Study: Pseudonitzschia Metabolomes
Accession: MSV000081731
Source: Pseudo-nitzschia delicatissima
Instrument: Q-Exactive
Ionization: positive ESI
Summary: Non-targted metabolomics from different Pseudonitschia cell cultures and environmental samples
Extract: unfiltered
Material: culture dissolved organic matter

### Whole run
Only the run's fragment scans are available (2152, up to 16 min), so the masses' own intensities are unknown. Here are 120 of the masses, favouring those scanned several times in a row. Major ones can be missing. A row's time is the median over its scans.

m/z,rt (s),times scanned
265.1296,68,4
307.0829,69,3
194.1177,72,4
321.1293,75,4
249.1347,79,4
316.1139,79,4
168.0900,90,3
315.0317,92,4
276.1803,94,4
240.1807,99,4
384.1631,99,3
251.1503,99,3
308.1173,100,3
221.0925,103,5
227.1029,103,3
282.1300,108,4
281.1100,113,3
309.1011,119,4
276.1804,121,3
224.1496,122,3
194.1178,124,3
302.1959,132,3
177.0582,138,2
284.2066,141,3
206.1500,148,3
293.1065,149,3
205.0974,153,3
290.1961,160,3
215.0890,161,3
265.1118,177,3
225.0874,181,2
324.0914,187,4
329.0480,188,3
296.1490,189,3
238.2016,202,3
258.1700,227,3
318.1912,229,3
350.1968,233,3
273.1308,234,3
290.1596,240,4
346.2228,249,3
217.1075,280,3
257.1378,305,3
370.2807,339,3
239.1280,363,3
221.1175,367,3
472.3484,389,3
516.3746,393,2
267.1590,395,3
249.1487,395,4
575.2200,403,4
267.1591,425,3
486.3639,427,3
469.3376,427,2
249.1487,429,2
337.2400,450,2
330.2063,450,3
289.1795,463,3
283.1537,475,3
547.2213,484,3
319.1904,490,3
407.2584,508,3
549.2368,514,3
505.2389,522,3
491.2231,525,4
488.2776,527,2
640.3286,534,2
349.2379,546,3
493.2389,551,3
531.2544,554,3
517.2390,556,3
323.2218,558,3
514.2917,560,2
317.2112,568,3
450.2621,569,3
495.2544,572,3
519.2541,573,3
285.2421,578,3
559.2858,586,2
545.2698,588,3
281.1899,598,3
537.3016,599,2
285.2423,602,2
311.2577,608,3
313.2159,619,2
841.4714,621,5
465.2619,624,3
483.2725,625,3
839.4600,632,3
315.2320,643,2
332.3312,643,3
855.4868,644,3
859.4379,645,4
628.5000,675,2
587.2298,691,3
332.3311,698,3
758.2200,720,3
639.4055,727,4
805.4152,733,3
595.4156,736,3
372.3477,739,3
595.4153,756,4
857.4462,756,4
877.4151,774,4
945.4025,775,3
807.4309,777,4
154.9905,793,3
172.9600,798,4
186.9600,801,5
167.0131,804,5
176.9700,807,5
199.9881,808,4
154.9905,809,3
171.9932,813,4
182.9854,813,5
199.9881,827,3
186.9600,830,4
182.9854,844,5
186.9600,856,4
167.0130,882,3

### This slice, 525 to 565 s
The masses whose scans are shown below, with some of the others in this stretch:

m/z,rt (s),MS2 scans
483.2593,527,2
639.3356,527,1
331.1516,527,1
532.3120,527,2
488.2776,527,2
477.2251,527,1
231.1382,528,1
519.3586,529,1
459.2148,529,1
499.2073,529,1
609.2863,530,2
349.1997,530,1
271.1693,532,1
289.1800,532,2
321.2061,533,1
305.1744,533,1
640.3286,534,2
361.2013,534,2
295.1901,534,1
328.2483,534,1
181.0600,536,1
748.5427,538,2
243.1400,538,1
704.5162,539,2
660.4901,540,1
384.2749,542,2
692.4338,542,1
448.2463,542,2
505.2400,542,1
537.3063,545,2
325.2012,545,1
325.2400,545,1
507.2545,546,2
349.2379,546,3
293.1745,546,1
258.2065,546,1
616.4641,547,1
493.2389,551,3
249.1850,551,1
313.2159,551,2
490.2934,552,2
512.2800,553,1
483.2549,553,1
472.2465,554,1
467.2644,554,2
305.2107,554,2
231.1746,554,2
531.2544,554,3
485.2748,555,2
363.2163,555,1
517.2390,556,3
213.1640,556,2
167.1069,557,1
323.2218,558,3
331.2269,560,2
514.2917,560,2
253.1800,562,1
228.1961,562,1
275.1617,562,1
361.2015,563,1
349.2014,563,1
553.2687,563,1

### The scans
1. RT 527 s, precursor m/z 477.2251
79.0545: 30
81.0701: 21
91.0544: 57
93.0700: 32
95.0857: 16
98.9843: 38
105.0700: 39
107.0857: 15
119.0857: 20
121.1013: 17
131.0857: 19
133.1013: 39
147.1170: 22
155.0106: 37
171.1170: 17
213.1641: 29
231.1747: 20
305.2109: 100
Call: Likely the lipid LPG 16:4 (C22H37O9P, [M+H]+). (p = 0.83).
Annotated peaks:
  m/z 305.2109 C19H29O3+
  m/z 231.1747 C16H23O+
  m/z 213.1641 C16H21+
  m/z 171.1170 C13H15+
  m/z 155.0106 C3H8O5P+
  m/z 147.1170 C11H15+
  m/z 133.1013 C10H13+
  m/z 131.0857 C10H11+
  m/z 121.1013 C9H13+
  m/z 119.0857 C9H11+
  m/z 107.0857 C8H11+
  m/z 105.0700 C8H9+
  m/z 98.9843 H4O4P+
  m/z 95.0857 C7H11+
  m/z 93.0700 C7H9+
  m/z 91.0544 C7H7+
  m/z 81.0701 C6H9+
  m/z 79.0545 C6H7+

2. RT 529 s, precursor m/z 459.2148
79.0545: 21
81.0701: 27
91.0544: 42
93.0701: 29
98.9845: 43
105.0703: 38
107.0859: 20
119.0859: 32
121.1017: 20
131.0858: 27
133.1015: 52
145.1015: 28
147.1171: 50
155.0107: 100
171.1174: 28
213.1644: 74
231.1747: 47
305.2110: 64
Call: Elutes with scan 1, and the two masses fit one molecule, C22H37O9P, as [M+H]+ there and [M+H-H2O]+ here. A weak lead: LPG 16:4, C22H37O9P, [M+H-H2O]+. (p = 0.54).
Annotated peaks:
  m/z 305.2110 C19H29O3+
  m/z 231.1747 C16H23O+
  m/z 213.1644 C16H21+
  m/z 171.1174 C13H15+
  m/z 155.0107 C3H8O5P+
  m/z 147.1171 C11H15+
  m/z 145.1015 C11H13+
  m/z 133.1015 C10H13+
  m/z 131.0858 C10H11+
  m/z 121.1017 C9H13+
  m/z 119.0859 C9H11+
  m/z 107.0859 C8H11+
  m/z 105.0703 C8H9+
  m/z 98.9845 H4O4P+
  m/z 93.0701 C7H9+
  m/z 91.0544 C7H7+
  m/z 81.0701 C6H9+
  m/z 79.0545 C6H7+

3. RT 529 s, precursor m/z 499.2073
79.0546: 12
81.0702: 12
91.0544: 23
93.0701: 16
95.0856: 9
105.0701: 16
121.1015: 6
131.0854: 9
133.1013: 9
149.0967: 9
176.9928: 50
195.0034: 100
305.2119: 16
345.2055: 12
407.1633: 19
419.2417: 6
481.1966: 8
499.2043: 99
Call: Elutes with scan 1, and together they fit one molecule, C22H37O9P, as [M+H]+ there and [M+Na]+ here. Going by this scan only: Low-mass fragments fit 149.0967 C10H13O+, 133.1013 C10H13+, 131.0854 C10H11+, 121.1015 C9H13+, 105.0701 C8H9+, 95.0856 C7H11+, 93.0701 C7H9+, 91.0544 C7H7+, 81.0702 C6H9+, 79.0546 C6H7+. Often a marker: 91.0544 (benzyl or tropylium); isomers are possible. No formula scored well. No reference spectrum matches.

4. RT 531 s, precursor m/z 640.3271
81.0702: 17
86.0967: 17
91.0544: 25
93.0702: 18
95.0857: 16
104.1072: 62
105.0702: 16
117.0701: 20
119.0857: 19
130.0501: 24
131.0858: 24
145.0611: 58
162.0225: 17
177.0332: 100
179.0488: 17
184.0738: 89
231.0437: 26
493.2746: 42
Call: Low-mass fragments fit 145.0611 C5H9N2O3+, 131.0858 C10H11+, 130.0501 C5H8NO3+, 119.0857 C9H11+, 117.0701 C9H9+, 105.0702 C8H9+, 104.1072 C5H14NO+, 95.0857 C7H11+, 93.0702 C7H9+, 91.0544 C7H7+, 86.0967 C5H12N+, 81.0702 C6H9+. Often a marker: 104.1072 (choline), 91.0544 (benzyl or tropylium); isomers are possible. Formula candidates: C31H50N3O9S+ 0.39. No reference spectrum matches.

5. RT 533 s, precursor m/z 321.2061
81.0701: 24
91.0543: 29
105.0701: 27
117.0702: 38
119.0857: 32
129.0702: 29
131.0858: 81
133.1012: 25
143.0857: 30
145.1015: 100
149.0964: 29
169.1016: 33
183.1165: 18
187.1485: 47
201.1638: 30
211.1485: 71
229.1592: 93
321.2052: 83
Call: The ion is C19H29O4+. (p = 1.00).
Annotated peaks:
  m/z 321.2052 precursor
  m/z 229.1592 C16H21O+ (loss of C3H8O3)
  m/z 211.1485 C16H19+
  m/z 201.1638 C15H21+
  m/z 187.1485 C14H19+
  m/z 169.1016 C13H13+
  m/z 149.0964 C10H13O+
  m/z 145.1015 C11H13+
  m/z 143.0857 C11H11+
  m/z 133.1012 C10H13+
  m/z 131.0858 C10H11+
  m/z 129.0702 C10H9+
  m/z 119.0857 C9H11+
  m/z 117.0702 C9H9+
  m/z 105.0701 C8H9+
  m/z 91.0543 C7H7+
  m/z 81.0701 C6H9+

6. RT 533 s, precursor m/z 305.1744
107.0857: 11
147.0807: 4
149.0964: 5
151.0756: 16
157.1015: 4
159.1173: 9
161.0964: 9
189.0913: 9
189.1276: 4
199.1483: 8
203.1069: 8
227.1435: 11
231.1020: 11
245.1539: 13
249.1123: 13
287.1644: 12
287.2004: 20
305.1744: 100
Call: The ion is C18H25O4+. (p = 0.99).
Annotated peaks:
  m/z 305.1744 precursor
  m/z 287.1644 C18H23O3+ (loss of H2O)
  m/z 249.1123 C14H17O4+ (loss of C4H8)
  m/z 245.1539 C16H21O2+ (loss of C2H4O2)
  m/z 231.1020 C14H15O3+ (loss of C4H10O)
  m/z 227.1435 C16H19O+ (loss of C2H6O3)
  m/z 203.1069 C13H15O2+
  m/z 199.1483 C15H19+
  m/z 189.1276 C13H17O+
  m/z 189.0913 C12H13O2+
  m/z 161.0964 C11H13O+
  m/z 159.1173 C12H15+
  m/z 157.1015 C12H13+
  m/z 151.0756 C9H11O2+
  m/z 149.0964 C10H13O+
  m/z 147.0807 C10H11O+
  m/z 107.0857 C8H11+

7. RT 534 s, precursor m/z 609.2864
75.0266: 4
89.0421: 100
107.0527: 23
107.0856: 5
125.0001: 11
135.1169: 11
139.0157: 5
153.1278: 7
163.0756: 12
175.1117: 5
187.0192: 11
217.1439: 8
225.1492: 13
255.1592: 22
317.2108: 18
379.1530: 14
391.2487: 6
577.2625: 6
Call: Low-mass fragments fit 153.1278 C10H17O+, 135.1169 C10H15+. No formula scored well. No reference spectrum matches.

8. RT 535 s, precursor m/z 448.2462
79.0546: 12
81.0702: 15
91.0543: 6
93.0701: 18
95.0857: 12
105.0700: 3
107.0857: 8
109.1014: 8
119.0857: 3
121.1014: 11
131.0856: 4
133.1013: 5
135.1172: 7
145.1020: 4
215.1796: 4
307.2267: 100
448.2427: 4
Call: [M+H]+ of LPE 16:3, C21H38NO7P (rule-based lipid annotation).
Annotated peaks:
  m/z 448.2427 precursor
  m/z 307.2267 C19H31O3+
  m/z 215.1796 C16H23+
  m/z 145.1020 C11H13+
  m/z 135.1172 C10H15+
  m/z 133.1013 C10H13+
  m/z 131.0856 C10H11+
  m/z 121.1014 C9H13+
  m/z 109.1014 C8H13+
  m/z 107.0857 C8H11+
  m/z 95.0857 C7H11+
  m/z 93.0701 C7H9+
  m/z 91.0543 C7H7+
  m/z 81.0702 C6H9+
  m/z 79.0546 C6H7+

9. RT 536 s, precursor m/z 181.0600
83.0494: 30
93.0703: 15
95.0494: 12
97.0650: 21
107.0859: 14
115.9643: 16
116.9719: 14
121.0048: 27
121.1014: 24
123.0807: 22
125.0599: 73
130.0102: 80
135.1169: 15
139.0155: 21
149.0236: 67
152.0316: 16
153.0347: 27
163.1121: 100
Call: Low-mass fragments fit 125.0599 C7H9O2+, 97.0650 C6H9O+, 95.0494 C6H7O+, 83.0494 C5H7O+. No formula scored well. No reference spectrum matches.

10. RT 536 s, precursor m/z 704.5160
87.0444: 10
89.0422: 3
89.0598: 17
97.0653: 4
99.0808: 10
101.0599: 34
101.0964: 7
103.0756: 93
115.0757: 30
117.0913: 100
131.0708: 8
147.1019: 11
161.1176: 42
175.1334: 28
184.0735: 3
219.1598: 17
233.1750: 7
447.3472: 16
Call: C34H74NO13+; most likely C34H70O13 as [M+NH4]+. No structure assigned. (p = 0.73). Likely class: Organooxygen compounds.
Annotated peaks:
  m/z 233.1750 C12H25O4+
  m/z 219.1598 C11H23O4+
  m/z 175.1334 C9H19O3+
  m/z 161.1176 C8H17O3+
  m/z 147.1019 C7H15O3+
  m/z 131.0708 C6H11O3+
  m/z 117.0913 C6H13O2+
  m/z 115.0757 C6H11O2+
  m/z 103.0756 C5H11O2+
  m/z 101.0964 C6H13O+
  m/z 101.0599 C5H9O2+
  m/z 99.0808 C6H11O+
  m/z 89.0598 C4H9O2+
  m/z 87.0444 C4H7O2+

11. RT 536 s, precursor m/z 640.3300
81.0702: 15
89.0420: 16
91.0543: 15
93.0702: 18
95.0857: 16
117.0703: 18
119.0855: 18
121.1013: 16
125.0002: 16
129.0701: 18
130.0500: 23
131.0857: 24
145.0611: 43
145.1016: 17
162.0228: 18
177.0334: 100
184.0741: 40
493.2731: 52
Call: Low-mass fragments fit 145.1016 C11H13+, 145.0611 C5H9N2O3+, 131.0857 C10H11+, 130.0500 C5H8NO3+, 129.0701 C10H9+, 121.1013 C9H13+, 119.0855 C9H11+, 117.0703 C9H9+, 95.0857 C7H11+, 93.0702 C7H9+, 91.0543 C7H7+, 81.0702 C6H9+. No formula scored well. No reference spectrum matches.

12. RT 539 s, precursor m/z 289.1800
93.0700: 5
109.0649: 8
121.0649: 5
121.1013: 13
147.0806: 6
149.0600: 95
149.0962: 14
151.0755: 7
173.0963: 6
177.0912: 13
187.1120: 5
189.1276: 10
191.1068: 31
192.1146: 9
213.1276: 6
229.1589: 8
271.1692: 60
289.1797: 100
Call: The ion is C18H25O3+. (p = 1.00).
Annotated peaks:
  m/z 289.1797 precursor
  m/z 271.1692 C18H23O2+ (loss of H2O)
  m/z 229.1589 C16H21O+ (loss of C2H4O2)
  m/z 213.1276 C15H17O+ (loss of C3H8O2)
  m/z 191.1068 C12H15O2+ (loss of C6H10O)
  m/z 189.1276 C13H17O+
  m/z 187.1120 C13H15O+
  m/z 177.0912 C11H13O2+
  m/z 173.0963 C12H13O+
  m/z 151.0755 C9H11O2+
  m/z 149.0962 C10H13O+
  m/z 149.0600 C9H9O2+
  m/z 147.0806 C10H11O+
  m/z 121.1013 C9H13+
  m/z 121.0649 C8H9O+
  m/z 109.0649 C7H9O+
  m/z 93.0700 C7H9+

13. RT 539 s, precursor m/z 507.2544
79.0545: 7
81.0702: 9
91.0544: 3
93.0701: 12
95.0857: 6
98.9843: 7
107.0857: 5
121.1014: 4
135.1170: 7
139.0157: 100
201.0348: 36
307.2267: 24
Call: Low-mass fragments fit 135.1170 C10H15+, 95.0857 C7H11+, 93.0701 C7H9+, 81.0702 C6H9+, 79.0545 C6H7+. No formula scored well. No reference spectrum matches.

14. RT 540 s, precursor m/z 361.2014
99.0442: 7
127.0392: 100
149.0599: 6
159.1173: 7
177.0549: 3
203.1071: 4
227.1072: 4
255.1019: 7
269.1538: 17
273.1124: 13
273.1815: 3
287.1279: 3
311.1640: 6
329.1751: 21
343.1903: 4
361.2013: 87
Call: The ion is C21H29O5+. (p = 0.98).
Annotated peaks:
  m/z 361.2013 precursor
  m/z 343.1903 C21H27O4+ (loss of H2O)
  m/z 329.1751 C20H25O4+ (loss of CH4O)
  m/z 311.1640 C20H23O3+
  m/z 273.1124 C16H17O4+ (loss of C5H12O)
  m/z 269.1538 C18H21O2+ (loss of C3H8O3)
  m/z 227.1072 C15H15O2+
  m/z 159.1173 C12H15+
  m/z 149.0599 C9H9O2+
  m/z 127.0392 C6H7O3+
  m/z 99.0442 C5H7O2+

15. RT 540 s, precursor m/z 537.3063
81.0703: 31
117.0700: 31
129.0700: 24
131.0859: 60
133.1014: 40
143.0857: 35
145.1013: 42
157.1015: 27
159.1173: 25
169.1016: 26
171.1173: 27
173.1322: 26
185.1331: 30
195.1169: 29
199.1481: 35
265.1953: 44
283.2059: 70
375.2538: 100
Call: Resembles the [M+H]+ spectrum of (1alpha,2alpha,3beta,5xi,9xi,13xi,14xi,18xi)-1,2,3,22,23,29-Hexahydroxy-13,27-cycloolean-11-en-28-oic acid (CC1(CO)CC(O)C2(C(=O)O)CCC34CC3(C=CC3C5(C)C(O)C(O)C(O)C(C)(CO)C5CCC34C)C2C1, m/z 535.3265); the precursor differs by +O -CH2. Likely C29H44O9, observed as [M+H]+. The formula is firmer than the structure.
Annotated peaks:
  m/z 199.1481 C15H19+
  m/z 195.1169 C15H15+
  m/z 185.1331 C14H17+
  m/z 173.1322 C13H17+
  m/z 171.1173 C13H15+
  m/z 169.1016 C13H13+
  m/z 159.1173 C12H15+
  m/z 157.1015 C12H13+
  m/z 145.1013 C11H13+
  m/z 143.0857 C11H11+
  m/z 133.1014 C10H13+
  m/z 131.0859 C10H11+
  m/z 129.0700 C10H9+
  m/z 117.0700 C9H9+
  m/z 81.0703 C6H9+

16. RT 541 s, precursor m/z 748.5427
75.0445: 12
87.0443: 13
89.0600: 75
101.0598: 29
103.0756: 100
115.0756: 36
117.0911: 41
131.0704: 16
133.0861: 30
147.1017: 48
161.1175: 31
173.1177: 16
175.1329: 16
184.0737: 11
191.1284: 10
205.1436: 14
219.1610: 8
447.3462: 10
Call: C36H78NO14+; most likely C36H74O14 as [M+NH4]+. No structure assigned. (p = 0.77). Likely class: Organooxygen compounds.
Annotated peaks:
  m/z 205.1436 C10H21O4+
  m/z 191.1284 C9H19O4+
  m/z 175.1329 C9H19O3+
  m/z 173.1177 C9H17O3+
  m/z 161.1175 C8H17O3+
  m/z 147.1017 C7H15O3+
  m/z 133.0861 C6H13O3+
  m/z 131.0704 C6H11O3+
  m/z 117.0911 C6H13O2+
  m/z 115.0756 C6H11O2+
  m/z 103.0756 C5H11O2+
  m/z 101.0598 C5H9O2+
  m/z 89.0600 C4H9O2+
  m/z 87.0443 C4H7O2+
  m/z 75.0445 C3H7O2+

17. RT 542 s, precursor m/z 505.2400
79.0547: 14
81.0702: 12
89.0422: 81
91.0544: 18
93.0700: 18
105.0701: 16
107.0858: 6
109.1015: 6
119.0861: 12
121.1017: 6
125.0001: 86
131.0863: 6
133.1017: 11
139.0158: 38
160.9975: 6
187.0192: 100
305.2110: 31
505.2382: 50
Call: Low-mass fragments fit 133.1017 C10H13+, 131.0863 C10H11+, 121.1017 C9H13+, 119.0861 C9H11+, 109.1015 C8H13+, 107.0858 C8H11+, 105.0701 C8H9+, 93.0700 C7H9+, 91.0544 C7H7+, 81.0702 C6H9+, 79.0547 C6H7+. Often a marker: 91.0544 (benzyl or tropylium); isomers are possible. No formula scored well. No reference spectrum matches.

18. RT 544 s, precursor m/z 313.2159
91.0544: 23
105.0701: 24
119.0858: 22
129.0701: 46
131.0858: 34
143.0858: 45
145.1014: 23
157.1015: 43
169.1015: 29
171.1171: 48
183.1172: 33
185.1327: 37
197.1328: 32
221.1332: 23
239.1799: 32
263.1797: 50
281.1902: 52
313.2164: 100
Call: The ion is C21H29O2+. (p = 1.00).
Annotated peaks:
  m/z 313.2164 precursor
  m/z 281.1902 C20H25O+ (loss of CH4O)
  m/z 263.1797 C20H23+
  m/z 239.1799 C18H23+ (loss of C3H6O2)
  m/z 197.1328 C15H17+
  m/z 185.1327 C14H17+
  m/z 183.1172 C14H15+
  m/z 171.1171 C13H15+
  m/z 169.1015 C13H13+
  m/z 157.1015 C12H13+
  m/z 145.1014 C11H13+
  m/z 143.0858 C11H11+
  m/z 131.0858 C10H11+
  m/z 129.0701 C10H9+
  m/z 119.0858 C9H11+
  m/z 105.0701 C8H9+
  m/z 91.0544 C7H7+

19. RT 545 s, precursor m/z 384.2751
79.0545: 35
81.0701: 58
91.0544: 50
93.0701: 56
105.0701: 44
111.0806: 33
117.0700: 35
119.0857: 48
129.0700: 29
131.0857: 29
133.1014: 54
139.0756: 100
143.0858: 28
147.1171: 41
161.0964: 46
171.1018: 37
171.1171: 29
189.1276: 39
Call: C21H38NO5+; most likely C21H34O5 as [M+NH4]+. No structure assigned. (p = 0.88).
Annotated peaks:
  m/z 189.1276 C13H17O+
  m/z 171.1171 C13H15+
  m/z 171.1018 C9H15O3+
  m/z 161.0964 C11H13O+
  m/z 147.1171 C11H15+
  m/z 143.0858 C11H11+
  m/z 139.0756 C8H11O2+
  m/z 133.1014 C10H13+
  m/z 131.0857 C10H11+
  m/z 129.0700 C10H9+
  m/z 119.0857 C9H11+
  m/z 117.0700 C9H9+
  m/z 111.0806 C7H11O+
  m/z 105.0701 C8H9+
  m/z 93.0701 C7H9+
  m/z 91.0544 C7H7+
  m/z 81.0701 C6H9+
  m/z 79.0545 C6H7+

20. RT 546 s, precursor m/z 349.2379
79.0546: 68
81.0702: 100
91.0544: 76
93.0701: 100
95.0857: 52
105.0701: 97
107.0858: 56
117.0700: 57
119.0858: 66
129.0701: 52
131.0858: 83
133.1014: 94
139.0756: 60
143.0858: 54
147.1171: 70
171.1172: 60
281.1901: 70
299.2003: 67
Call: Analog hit: terpestacin | CC1=CCC2(C)C(=O)C(=O)C(=C(C)CO)C2CCC(C)C(O)CCC(C)=CCC1 | [M+H]+ | delta -54.0470 | -C4H6. Likely C21H32O4, observed as [M+H]+. The link is tentative.
Annotated peaks:
  m/z 171.1172 C13H15+
  m/z 147.1171 C11H15+
  m/z 143.0858 C11H11+
  m/z 133.1014 C10H13+
  m/z 131.0858 C10H11+
  m/z 129.0701 C10H9+
  m/z 119.0858 C9H11+
  m/z 117.0700 C9H9+
  m/z 107.0858 C8H11+
  m/z 105.0701 C8H9+
  m/z 95.0857 C7H11+
  m/z 93.0701 C7H9+
  m/z 91.0544 C7H7+
  m/z 81.0702 C6H9+
  m/z 79.0546 C6H7+

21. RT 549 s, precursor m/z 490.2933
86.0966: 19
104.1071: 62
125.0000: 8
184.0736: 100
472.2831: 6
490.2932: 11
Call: Level 3: LPC 16:3 | C24H44NO7P | [M+H]+.
Annotated peaks:
  m/z 490.2932 precursor
  m/z 472.2831 C24H43NO6P+ (loss of H2O)
  m/z 184.0736 C5H15NO4P+
  m/z 125.0000 C2H6O4P+
  m/z 104.1071 C5H14NO+
  m/z 86.0966 C5H12N+

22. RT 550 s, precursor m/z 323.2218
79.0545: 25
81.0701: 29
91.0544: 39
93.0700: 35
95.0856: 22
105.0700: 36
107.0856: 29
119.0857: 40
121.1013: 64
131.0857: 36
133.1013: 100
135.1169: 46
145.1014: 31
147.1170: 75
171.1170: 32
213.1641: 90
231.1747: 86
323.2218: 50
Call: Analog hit: Dihydrotestosterone | CC12CCC3C(CCC4CC(=O)CCC43C)C1CCC2O | [M+H]+ | delta +31.9898 | +O2. That gives C19H30O4 ([M+H]+). Treat the relationship as a lead only.
Annotated peaks:
  m/z 323.2218 precursor
  m/z 213.1641 C16H21+
  m/z 171.1170 C13H15+
  m/z 147.1170 C11H15+
  m/z 145.1014 C11H13+
  m/z 135.1169 C10H15+
  m/z 133.1013 C10H13+
  m/z 131.0857 C10H11+
  m/z 121.1013 C9H13+
  m/z 119.0857 C9H11+
  m/z 107.0856 C8H11+
  m/z 105.0700 C8H9+
  m/z 95.0856 C7H11+
  m/z 93.0700 C7H9+
  m/z 91.0544 C7H7+
  m/z 81.0701 C6H9+
  m/z 79.0545 C6H7+

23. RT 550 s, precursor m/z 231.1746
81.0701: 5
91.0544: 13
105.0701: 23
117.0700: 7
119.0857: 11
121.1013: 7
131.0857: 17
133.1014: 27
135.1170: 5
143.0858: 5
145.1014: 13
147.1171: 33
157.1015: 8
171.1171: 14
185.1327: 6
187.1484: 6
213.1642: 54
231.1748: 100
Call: The ion is C16H23O+. (p = 1.00).
Annotated peaks:
  m/z 231.1748 precursor
  m/z 213.1642 C16H21+ (loss of H2O)
  m/z 187.1484 C14H19+ (loss of C2H4O)
  m/z 185.1327 C14H17+ (loss of C2H6O)
  m/z 171.1171 C13H15+ (loss of C3H8O)
  m/z 157.1015 C12H13+ (loss of C4H10O)
  m/z 147.1171 C11H15+ (loss of C5H8O)
  m/z 145.1014 C11H13+ (loss of C5H10O)
  m/z 143.0858 C11H11+ (loss of C5H12O)
  m/z 135.1170 C10H15+ (loss of C6H8O)
  m/z 133.1014 C10H13+ (loss of C6H10O)
  m/z 131.0857 C10H11+
  m/z 121.1013 C9H13+
  m/z 119.0857 C9H11+
  m/z 117.0700 C9H9+
  m/z 105.0701 C8H9+
  m/z 91.0544 C7H7+
  m/z 81.0701 C6H9+

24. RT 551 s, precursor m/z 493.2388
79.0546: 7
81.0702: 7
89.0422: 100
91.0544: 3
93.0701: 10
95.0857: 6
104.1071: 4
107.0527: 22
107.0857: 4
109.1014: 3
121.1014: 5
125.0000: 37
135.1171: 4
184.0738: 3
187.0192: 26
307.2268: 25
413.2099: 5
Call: Low-mass fragments fit 121.1014 C9H13+, 95.0857 C7H11+, 93.0701 C7H9+, 81.0702 C6H9+, 79.0546 C6H7+. No formula scored well. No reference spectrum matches.

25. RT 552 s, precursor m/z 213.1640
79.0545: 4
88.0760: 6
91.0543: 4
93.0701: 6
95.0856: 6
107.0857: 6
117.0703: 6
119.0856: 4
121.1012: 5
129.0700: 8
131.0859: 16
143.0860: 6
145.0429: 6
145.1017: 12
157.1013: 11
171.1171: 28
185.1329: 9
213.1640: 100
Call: The ion is C16H21+. (p = 1.00).
Annotated peaks:
  m/z 213.1640 precursor
  m/z 185.1329 C14H17+ (loss of C2H4)
  m/z 171.1171 C13H15+ (loss of C3H6)
  m/z 157.1013 C12H13+ (loss of C4H8)
  m/z 145.1017 C11H13+ (loss of C5H8)
  m/z 143.0860 C11H11+ (loss of C5H10)
  m/z 131.0859 C10H11+ (loss of C6H10)
  m/z 129.0700 C10H9+ (loss of C6H12)
  m/z 121.1012 C9H13+ (loss of C7H8)
  m/z 119.0856 C9H11+ (loss of C7H10)
  m/z 117.0703 C9H9+ (loss of C7H12)
  m/z 107.0857 C8H11+
  m/z 95.0856 C7H11+
  m/z 93.0701 C7H9+
  m/z 91.0543 C7H7+
  m/z 79.0545 C6H7+

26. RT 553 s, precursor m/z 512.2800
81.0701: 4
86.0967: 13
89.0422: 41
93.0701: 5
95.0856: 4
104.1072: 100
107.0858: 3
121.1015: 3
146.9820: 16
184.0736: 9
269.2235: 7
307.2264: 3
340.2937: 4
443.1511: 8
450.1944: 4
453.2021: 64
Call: Low-mass fragments fit 104.1072 C5H14NO+, 93.0701 C7H9+, 86.0967 C5H12N+. Often a marker: 104.1072 (choline); isomers are possible. No formula scored well. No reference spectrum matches.

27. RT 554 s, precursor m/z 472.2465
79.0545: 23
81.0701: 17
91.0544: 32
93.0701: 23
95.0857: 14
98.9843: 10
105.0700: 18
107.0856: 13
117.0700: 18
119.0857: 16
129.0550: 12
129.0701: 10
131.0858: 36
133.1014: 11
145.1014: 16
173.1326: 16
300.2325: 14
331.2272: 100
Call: lysophosphatidylethanolamine; LPE 18:5; C23H38NO7P; [M+H]+.
Annotated peaks:
  m/z 331.2272 C21H31O3+
  m/z 300.2325 C20H30NO+
  m/z 173.1326 C13H17+
  m/z 145.1014 C11H13+
  m/z 133.1014 C10H13+
  m/z 131.0858 C10H11+
  m/z 129.0701 C10H9+
  m/z 129.0550 C6H9O3+
  m/z 119.0857 C9H11+
  m/z 117.0700 C9H9+
  m/z 107.0856 C8H11+
  m/z 105.0700 C8H9+
  m/z 98.9843 H4O4P+
  m/z 95.0857 C7H11+
  m/z 93.0701 C7H9+
  m/z 91.0544 C7H7+
  m/z 81.0701 C6H9+
  m/z 79.0545 C6H7+

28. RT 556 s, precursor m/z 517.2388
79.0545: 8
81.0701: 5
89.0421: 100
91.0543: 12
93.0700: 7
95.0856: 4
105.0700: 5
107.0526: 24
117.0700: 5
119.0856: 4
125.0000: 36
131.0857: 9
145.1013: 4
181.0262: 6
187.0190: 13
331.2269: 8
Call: Low-mass fragments fit 131.0857 C10H11+, 117.0700 C9H9+, 105.0700 C8H9+, 93.0700 C7H9+, 91.0543 C7H7+, 79.0545 C6H7+. No formula scored well. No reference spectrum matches.

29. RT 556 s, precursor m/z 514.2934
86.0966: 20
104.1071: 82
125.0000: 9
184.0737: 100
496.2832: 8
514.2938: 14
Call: Lipid: LPC 18:5 (C26H44NO7P, [M+H]+).
Annotated peaks:
  m/z 514.2938 precursor
  m/z 496.2832 C26H43NO6P+ (loss of H2O)
  m/z 184.0737 C5H15NO4P+
  m/z 125.0000 C2H6O4P+
  m/z 104.1071 C5H14NO+
  m/z 86.0966 C5H12N+

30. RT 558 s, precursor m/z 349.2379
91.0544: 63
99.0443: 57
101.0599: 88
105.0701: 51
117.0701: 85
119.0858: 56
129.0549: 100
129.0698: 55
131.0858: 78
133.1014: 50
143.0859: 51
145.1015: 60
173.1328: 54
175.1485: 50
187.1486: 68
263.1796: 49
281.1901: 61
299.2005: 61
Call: The ion is C21H33O4+. (p = 1.00).
Annotated peaks:
  m/z 299.2005 C20H27O2+
  m/z 281.1901 C20H25O+
  m/z 263.1796 C20H23+
  m/z 187.1486 C14H19+
  m/z 175.1485 C13H19+
  m/z 173.1328 C13H17+
  m/z 145.1015 C11H13+
  m/z 143.0859 C11H11+
  m/z 133.1014 C10H13+
  m/z 131.0858 C10H11+
  m/z 129.0698 C10H9+
  m/z 129.0549 C6H9O3+
  m/z 119.0858 C9H11+
  m/z 117.0701 C9H9+
  m/z 105.0701 C8H9+
  m/z 101.0599 C5H9O2+
  m/z 99.0443 C5H7O2+
  m/z 91.0544 C7H7+

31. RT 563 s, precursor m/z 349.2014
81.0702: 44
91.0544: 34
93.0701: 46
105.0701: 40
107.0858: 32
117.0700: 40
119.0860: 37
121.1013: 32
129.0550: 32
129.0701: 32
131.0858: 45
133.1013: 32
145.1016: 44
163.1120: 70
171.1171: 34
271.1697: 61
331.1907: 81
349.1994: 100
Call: C20H29O5+; most likely C20H28O5 as [M+H]+. No structure assigned. (p = 0.85).
Annotated peaks:
  m/z 349.1994 precursor
  m/z 331.1907 C20H27O4+ (loss of H2O)
  m/z 271.1697 C18H23O2+ (loss of C2H6O3)
  m/z 171.1171 C13H15+
  m/z 163.1120 C11H15O+
  m/z 145.1016 C11H13+
  m/z 133.1013 C10H13+
  m/z 131.0858 C10H11+
  m/z 129.0701 C10H9+
  m/z 129.0550 C6H9O3+
  m/z 121.1013 C9H13+
  m/z 119.0860 C9H11+
  m/z 117.0700 C9H9+
  m/z 107.0858 C8H11+
  m/z 105.0701 C8H9+
  m/z 93.0701 C7H9+
  m/z 91.0544 C7H7+
  m/z 81.0702 C6H9+

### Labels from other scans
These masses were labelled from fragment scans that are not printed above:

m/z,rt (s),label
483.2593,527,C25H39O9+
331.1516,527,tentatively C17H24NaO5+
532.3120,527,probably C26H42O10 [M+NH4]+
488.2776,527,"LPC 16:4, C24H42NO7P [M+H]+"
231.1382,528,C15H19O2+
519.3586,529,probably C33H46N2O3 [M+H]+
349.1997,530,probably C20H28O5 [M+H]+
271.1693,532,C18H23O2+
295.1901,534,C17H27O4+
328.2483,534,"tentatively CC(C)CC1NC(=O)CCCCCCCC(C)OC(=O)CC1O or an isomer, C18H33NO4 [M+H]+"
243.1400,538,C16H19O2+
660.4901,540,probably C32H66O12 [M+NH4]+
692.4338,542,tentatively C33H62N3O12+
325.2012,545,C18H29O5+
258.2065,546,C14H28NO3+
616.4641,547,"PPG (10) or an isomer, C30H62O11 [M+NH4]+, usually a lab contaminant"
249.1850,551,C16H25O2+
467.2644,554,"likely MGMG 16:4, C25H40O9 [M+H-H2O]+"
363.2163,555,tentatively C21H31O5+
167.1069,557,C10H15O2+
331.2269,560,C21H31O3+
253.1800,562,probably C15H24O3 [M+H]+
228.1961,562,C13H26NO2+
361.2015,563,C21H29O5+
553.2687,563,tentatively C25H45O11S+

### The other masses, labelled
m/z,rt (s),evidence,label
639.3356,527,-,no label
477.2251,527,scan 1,"likely LPG 16:4, C22H37O9P [M+H]+"
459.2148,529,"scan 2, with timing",probably [M+H-H2O]+ of the molecule that gives 477.2251 (likely LPG 16:4)
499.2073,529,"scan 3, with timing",probably [M+Na]+ of the molecule that gives 477.2251 (likely LPG 16:4)
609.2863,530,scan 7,no label
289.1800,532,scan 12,C18H25O3+
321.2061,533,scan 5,C19H29O4+
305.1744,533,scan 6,C18H25O4+
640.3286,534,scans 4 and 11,no label
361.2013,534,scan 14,C21H29O5+
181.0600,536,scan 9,no label
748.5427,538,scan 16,probably C36H74O14 [M+NH4]+
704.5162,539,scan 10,probably C34H70O13 [M+NH4]+
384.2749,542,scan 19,probably C21H34O5 [M+NH4]+
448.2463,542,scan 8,"LPE 16:3, C21H38NO7P [M+H]+"
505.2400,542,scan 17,no label
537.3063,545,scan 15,probably C29H44O9 [M+H]+
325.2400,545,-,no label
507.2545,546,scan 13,no label
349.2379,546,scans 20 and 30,probably C21H32O4 [M+H]+
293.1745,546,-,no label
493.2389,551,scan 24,no label
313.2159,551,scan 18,C21H29O2+
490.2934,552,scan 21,"LPC 16:3, C24H44NO7P [M+H]+"
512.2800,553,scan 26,no label
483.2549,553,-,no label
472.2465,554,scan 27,"LPE 18:5, C23H38NO7P [M+H]+"
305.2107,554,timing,probably [M+H-H2O]+ of the molecule that gives 323.2218 (C19H30O4)
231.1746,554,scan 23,C16H23O+
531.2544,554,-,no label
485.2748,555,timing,probably [M+H]+ of the molecule that gives 467.2644 (likely MGMG 16:4)
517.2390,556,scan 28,no label
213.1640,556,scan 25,C16H21+
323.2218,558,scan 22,probably C19H30O4 [M+H]+
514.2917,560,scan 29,"LPC 18:5, C26H44NO7P [M+H]+"
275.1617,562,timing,probably [M+Na]+ of the molecule that gives 253.1800 (C15H24O3)
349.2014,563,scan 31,probably C20H28O5 [M+H]+

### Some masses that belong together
- At 527 s, 3 masses probably come from one molecule, likely LPG 16:4 (C22H37O9P): 477.2251 [M+H]+, 499.2073 [M+Na]+ and 459.2148 [M+H-H2O]+.
- At 554 s, 2 masses probably come from one molecule, likely MGMG 16:4 (C25H40O9): 467.2644 [M+H-H2O]+ and 485.2748 [M+H]+.
- At 558 s, 2 masses probably come from one molecule, C19H30O4: 323.2218 [M+H]+ and 305.2107 [M+H-H2O]+.
- At 562 s, 2 masses probably come from one molecule, C15H24O3: 253.1800 [M+H]+ and 275.1617 [M+Na]+.